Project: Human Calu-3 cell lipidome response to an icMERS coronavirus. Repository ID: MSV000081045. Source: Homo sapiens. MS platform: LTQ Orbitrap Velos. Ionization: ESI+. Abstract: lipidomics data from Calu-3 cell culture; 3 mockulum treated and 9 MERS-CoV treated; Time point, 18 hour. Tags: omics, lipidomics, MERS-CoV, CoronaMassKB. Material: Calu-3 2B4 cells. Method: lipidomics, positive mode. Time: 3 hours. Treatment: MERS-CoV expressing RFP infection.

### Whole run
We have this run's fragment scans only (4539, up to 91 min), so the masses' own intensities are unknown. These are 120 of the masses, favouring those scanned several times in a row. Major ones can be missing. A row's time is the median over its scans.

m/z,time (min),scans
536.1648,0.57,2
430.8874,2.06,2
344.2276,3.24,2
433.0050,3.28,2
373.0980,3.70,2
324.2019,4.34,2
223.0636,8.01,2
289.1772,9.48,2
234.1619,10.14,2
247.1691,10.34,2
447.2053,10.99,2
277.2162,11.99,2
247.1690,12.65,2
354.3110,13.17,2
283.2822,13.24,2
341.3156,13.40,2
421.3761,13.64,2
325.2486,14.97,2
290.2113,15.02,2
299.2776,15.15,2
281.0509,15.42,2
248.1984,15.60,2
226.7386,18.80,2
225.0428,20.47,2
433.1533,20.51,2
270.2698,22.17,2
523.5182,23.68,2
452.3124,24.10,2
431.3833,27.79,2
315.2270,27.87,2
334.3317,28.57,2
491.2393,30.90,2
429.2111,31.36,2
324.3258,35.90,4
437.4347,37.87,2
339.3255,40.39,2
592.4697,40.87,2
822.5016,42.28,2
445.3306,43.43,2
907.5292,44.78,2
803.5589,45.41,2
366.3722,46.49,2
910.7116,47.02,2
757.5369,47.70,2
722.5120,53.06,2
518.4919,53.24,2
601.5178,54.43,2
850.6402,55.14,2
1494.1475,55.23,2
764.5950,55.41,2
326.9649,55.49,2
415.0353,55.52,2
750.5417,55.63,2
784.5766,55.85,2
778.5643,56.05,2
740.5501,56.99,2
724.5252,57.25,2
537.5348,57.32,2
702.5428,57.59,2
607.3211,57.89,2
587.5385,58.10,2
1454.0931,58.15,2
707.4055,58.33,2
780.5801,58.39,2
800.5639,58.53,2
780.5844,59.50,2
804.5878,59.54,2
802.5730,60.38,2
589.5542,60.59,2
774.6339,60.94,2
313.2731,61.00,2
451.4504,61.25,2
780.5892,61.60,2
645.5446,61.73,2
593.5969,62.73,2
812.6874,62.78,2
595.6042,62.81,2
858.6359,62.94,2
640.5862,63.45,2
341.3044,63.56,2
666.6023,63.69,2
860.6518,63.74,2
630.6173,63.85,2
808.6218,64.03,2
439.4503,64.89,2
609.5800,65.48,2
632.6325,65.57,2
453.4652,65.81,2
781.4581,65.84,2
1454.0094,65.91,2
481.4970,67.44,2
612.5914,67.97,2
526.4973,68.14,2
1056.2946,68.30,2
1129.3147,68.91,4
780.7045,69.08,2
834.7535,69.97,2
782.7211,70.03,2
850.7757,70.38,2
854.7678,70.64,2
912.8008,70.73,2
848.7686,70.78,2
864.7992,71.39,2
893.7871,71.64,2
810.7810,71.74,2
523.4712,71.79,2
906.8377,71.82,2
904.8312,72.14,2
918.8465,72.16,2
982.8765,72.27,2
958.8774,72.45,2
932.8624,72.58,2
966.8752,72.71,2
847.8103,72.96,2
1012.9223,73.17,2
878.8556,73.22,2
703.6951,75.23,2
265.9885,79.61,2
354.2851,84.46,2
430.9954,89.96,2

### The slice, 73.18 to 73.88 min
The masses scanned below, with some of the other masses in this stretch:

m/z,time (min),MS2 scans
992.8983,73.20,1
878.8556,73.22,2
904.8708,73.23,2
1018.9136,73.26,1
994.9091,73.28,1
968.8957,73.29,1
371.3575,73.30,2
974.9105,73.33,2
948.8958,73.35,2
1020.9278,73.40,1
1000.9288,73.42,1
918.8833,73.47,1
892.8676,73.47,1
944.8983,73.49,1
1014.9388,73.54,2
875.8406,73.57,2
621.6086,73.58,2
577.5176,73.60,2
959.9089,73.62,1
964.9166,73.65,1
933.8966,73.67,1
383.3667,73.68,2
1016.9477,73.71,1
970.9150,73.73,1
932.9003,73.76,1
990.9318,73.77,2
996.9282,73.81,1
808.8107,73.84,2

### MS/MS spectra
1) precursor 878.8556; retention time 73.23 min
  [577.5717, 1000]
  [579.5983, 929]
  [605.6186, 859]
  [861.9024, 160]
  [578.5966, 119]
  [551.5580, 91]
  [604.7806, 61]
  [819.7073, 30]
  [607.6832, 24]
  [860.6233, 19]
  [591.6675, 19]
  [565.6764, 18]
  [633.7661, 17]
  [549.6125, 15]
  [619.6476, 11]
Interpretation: Tentative composition C56H112NO5+. This scan alone may not settle the call.

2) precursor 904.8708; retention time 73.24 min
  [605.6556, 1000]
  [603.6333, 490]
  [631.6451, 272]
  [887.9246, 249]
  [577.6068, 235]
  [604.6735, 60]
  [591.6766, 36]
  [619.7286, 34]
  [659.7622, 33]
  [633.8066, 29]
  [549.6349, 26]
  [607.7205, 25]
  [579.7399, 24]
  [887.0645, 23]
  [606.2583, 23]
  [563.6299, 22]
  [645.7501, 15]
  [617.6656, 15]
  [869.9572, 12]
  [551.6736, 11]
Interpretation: Tentative composition C58H114NO5+. This scan alone may not settle the call.

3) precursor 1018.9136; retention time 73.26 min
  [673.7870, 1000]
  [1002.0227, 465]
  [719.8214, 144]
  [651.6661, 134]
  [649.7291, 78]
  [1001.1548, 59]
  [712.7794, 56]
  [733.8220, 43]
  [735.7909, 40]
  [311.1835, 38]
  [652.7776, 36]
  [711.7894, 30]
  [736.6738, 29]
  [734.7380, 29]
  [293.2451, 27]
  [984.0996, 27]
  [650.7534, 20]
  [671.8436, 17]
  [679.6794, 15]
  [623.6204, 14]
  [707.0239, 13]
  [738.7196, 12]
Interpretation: Tentative composition C67H120NO5+. This scan alone may not settle the call.

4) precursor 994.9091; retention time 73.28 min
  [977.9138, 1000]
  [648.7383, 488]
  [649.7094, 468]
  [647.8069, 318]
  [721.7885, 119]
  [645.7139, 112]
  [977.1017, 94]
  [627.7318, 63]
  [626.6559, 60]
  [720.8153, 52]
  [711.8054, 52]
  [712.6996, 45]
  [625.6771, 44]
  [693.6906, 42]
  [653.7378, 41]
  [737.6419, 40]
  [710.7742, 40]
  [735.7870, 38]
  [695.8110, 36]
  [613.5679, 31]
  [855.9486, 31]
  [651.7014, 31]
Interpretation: Tentative composition C65H118NO5+. The selected precursor is its M+2 isotope peak.

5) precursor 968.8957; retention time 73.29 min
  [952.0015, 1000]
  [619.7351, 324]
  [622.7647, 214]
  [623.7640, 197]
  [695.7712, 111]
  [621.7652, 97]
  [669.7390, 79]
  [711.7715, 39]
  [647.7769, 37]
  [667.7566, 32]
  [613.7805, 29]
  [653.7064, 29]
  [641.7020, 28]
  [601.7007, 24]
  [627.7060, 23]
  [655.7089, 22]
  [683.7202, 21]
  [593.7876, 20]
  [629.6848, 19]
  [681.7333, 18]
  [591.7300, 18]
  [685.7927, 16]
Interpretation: Tentative composition C63H118NO5+. This scan alone may not settle the call. Much of the strong signal is not assigned to this ion.

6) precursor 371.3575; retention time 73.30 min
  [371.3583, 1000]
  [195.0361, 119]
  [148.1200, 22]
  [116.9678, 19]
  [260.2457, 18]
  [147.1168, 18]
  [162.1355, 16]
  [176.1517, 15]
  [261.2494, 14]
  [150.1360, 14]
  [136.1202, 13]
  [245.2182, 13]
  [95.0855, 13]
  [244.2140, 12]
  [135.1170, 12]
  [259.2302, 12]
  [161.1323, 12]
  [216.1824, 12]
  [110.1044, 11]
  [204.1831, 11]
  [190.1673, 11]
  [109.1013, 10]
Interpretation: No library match. No confident formula. Small ions: 161.1323 C12H17+, 147.1168 C11H15+, 135.1170 C10H15+, 109.1013 C8H13+, 95.0855 C7H11+.

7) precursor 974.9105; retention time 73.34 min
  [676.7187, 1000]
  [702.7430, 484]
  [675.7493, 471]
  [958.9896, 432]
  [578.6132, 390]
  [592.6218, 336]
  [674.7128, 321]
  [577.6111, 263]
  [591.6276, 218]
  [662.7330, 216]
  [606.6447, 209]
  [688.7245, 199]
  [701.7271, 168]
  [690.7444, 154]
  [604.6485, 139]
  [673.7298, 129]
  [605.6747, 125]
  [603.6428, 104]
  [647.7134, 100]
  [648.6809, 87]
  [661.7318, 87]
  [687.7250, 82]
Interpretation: Tentative composition C62H120NO6+.

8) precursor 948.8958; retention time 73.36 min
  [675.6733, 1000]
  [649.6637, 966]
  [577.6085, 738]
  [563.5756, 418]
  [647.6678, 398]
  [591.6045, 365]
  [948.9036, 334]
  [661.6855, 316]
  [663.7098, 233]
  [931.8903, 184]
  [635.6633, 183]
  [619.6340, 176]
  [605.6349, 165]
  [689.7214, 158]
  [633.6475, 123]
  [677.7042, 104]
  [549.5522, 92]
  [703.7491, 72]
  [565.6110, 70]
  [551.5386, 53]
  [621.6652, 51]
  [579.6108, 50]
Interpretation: Tentative composition C60H118NO6+.

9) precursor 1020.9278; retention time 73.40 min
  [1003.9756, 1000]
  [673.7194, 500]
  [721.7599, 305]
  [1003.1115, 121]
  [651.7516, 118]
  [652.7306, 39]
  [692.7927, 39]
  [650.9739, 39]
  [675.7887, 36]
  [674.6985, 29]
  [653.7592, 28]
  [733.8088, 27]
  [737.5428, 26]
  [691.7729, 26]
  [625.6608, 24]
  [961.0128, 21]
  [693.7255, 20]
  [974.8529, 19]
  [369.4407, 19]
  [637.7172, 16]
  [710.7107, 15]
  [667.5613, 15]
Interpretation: Tentative composition C67H122NO5+. This scan alone may not settle the call.

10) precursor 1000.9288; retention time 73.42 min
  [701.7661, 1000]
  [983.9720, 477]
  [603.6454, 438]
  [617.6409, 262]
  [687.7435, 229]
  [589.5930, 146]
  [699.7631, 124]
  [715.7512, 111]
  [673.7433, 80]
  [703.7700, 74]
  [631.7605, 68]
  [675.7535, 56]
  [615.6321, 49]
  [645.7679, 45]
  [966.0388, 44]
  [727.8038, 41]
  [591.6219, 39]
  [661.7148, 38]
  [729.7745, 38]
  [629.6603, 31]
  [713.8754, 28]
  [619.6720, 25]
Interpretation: Tentative composition C64H122NO6+. This scan alone may not settle the call.

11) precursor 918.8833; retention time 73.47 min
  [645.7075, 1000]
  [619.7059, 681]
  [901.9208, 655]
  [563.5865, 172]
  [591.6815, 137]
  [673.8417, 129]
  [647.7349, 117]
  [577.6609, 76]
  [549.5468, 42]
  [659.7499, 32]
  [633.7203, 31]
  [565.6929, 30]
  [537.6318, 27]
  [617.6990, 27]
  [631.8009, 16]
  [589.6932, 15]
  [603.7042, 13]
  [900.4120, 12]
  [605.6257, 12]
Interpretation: Tentative composition C59H116NO5+. This scan alone may not settle the call.

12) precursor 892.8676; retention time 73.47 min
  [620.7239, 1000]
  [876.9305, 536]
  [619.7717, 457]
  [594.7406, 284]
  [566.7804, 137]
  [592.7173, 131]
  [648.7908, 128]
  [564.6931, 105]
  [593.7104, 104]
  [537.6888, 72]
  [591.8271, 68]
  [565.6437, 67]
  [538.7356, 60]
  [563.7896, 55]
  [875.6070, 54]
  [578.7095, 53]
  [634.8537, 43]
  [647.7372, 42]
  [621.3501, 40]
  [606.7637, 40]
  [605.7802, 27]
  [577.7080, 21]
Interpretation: Tentative composition C57H114NO5+. This scan alone may not settle the call.

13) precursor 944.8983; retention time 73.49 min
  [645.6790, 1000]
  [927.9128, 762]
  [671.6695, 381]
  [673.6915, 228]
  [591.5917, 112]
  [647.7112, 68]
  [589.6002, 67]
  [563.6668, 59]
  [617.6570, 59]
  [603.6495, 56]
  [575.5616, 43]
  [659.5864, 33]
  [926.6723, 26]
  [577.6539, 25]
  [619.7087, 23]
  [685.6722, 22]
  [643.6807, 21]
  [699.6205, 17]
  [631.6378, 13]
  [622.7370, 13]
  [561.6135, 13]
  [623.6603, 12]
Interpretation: Tentative composition C61H118NO5+. This scan alone may not settle the call. Confidence 0.76.
Annotated peaks: 671.6695 = C46H87O2+; 617.6570 = C43H85O+

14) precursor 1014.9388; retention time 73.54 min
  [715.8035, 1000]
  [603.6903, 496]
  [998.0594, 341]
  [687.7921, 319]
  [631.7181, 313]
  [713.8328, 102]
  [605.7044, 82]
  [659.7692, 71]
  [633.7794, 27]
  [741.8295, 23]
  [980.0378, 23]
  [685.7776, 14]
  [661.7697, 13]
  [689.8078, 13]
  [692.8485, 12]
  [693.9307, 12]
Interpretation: Tentative composition C65H124NO6+. This scan alone may not settle the call.

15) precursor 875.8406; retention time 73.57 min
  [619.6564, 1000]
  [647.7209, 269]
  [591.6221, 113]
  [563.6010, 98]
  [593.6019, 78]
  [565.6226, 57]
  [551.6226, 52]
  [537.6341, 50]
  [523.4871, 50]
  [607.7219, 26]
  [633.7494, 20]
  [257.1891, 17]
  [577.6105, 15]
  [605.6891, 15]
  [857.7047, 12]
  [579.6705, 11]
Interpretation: Tentative composition C57H111O5+. This scan alone may not settle the call.

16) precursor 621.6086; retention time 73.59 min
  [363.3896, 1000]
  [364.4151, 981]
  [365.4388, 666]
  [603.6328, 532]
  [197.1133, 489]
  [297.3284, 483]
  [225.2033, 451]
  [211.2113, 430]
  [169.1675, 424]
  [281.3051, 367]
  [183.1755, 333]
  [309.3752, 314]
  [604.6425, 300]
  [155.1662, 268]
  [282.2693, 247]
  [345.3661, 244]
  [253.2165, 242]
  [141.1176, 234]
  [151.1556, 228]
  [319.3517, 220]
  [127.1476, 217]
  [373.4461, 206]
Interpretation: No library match. No confident formula. Small ions: 127.1476 C9H19+.

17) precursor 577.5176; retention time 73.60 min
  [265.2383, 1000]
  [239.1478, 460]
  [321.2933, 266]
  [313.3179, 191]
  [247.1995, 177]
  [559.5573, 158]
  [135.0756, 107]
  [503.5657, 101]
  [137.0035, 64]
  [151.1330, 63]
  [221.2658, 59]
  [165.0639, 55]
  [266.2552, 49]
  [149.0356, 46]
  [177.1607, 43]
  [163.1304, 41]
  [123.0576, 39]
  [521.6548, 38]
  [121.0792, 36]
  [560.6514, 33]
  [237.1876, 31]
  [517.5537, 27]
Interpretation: Tentative composition C37H69O4+. This scan alone may not settle the call.

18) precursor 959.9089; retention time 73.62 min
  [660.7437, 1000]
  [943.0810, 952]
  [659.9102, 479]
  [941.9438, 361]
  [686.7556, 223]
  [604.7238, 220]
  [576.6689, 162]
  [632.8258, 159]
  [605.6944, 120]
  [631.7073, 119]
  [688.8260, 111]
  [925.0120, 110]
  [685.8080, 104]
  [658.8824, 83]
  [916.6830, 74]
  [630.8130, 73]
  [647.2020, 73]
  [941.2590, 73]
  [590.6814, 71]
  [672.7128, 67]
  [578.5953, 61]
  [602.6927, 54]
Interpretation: Tentative composition C61H119N2O5+. Another ion of the same compound would help confirm this.

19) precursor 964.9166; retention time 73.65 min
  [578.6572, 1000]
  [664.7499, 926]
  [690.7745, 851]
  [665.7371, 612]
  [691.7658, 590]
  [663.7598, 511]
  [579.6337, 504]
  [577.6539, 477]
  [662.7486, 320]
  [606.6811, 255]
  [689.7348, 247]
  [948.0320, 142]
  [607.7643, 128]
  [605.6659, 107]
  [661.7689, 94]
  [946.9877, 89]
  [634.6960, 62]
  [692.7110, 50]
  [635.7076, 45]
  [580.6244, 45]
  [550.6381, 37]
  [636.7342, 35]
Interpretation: Tentative composition C61H120NO6+. The selected precursor is its M+2 isotope peak.

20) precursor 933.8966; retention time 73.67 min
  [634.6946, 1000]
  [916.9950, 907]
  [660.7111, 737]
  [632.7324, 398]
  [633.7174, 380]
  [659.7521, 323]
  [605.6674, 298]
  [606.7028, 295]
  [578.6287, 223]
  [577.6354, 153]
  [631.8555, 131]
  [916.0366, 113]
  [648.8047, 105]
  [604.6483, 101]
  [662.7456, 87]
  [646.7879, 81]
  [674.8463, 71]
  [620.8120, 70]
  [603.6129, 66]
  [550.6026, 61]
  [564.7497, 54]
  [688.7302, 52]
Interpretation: Tentative composition C59H117N2O5+. This scan alone may not settle the call.

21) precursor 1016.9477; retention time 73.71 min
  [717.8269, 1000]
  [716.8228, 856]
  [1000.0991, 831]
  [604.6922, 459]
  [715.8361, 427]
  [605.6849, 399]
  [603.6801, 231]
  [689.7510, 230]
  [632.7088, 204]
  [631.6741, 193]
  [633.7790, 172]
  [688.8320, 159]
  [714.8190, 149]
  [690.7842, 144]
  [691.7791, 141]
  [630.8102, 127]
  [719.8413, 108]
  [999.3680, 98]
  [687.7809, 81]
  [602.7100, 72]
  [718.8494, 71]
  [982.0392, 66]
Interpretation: Tentative composition C65H124NO6+. The selected precursor is its M+2 isotope peak.

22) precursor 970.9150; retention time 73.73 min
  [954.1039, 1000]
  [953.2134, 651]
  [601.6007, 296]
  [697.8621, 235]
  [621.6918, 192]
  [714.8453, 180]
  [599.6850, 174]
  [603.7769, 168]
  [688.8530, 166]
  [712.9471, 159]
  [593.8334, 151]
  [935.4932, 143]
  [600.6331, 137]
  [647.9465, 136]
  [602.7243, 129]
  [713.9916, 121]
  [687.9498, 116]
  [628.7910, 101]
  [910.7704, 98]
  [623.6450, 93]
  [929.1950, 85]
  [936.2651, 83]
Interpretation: Tentative composition C63H120NO5+. This scan alone may not settle the call.

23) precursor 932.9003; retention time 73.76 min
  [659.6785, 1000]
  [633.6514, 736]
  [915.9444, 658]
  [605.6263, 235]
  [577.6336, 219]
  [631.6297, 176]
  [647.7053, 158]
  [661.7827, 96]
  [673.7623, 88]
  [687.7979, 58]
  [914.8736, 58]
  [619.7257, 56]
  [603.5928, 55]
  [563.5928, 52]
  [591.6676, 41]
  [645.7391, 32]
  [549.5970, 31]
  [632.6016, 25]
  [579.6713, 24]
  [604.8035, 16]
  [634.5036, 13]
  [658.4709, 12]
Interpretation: Tentative composition C60H118NO5+.

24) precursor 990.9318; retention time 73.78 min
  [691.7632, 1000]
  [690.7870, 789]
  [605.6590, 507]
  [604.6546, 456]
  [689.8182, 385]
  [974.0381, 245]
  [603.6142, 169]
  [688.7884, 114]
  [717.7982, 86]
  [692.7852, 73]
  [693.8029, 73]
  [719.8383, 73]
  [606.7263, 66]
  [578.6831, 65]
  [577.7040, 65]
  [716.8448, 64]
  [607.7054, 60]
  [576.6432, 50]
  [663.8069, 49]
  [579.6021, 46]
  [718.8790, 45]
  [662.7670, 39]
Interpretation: Tentative composition C63H122NO6+. The selected precursor is its M+2 isotope peak.

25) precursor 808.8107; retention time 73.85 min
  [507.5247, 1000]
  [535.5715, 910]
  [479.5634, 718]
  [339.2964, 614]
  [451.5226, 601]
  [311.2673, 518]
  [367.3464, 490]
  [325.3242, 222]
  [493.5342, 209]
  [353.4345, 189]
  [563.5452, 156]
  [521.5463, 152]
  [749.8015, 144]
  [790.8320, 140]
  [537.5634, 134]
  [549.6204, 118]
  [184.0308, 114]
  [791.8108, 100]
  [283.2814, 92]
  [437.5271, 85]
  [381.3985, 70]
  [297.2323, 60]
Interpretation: Tentative composition C52H106NO4+. This scan alone may not settle the call.

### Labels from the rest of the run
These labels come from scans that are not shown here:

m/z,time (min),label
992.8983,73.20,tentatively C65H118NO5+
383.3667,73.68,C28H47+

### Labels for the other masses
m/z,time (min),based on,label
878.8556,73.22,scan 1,tentatively C56H112NO5+
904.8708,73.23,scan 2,tentatively C58H114NO5+
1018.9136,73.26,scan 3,tentatively C67H120NO5+
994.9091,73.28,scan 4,perhaps an isotope peak of C65H118NO5+
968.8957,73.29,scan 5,tentatively C63H118NO5+ (the spectrum may be mixed)
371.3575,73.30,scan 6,unknown
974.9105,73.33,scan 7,tentatively C62H120NO6+
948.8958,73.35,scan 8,tentatively C60H118NO6+
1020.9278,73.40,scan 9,tentatively C67H122NO5+
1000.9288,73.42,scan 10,tentatively C64H122NO6+
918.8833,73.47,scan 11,tentatively C59H116NO5+
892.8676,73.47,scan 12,tentatively C57H114NO5+
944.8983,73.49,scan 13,tentatively C61H118NO5+
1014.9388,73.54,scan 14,tentatively C65H124NO6+
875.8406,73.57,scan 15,tentatively C57H111O5+
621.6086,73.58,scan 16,unknown
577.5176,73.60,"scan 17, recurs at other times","tentatively C37H69O4+ (perhaps background, or a peak's tail)"
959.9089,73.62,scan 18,tentatively C61H119N2O5+
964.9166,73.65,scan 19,perhaps an isotope peak of C61H120NO6+
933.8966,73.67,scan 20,tentatively C59H117N2O5+
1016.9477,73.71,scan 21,perhaps an isotope peak of C65H124NO6+
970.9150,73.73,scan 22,tentatively C63H120NO5+
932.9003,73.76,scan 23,tentatively C60H118NO5+
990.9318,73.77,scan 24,perhaps an isotope peak of C63H122NO6+
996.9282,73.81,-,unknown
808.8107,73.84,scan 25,tentatively C52H106NO4+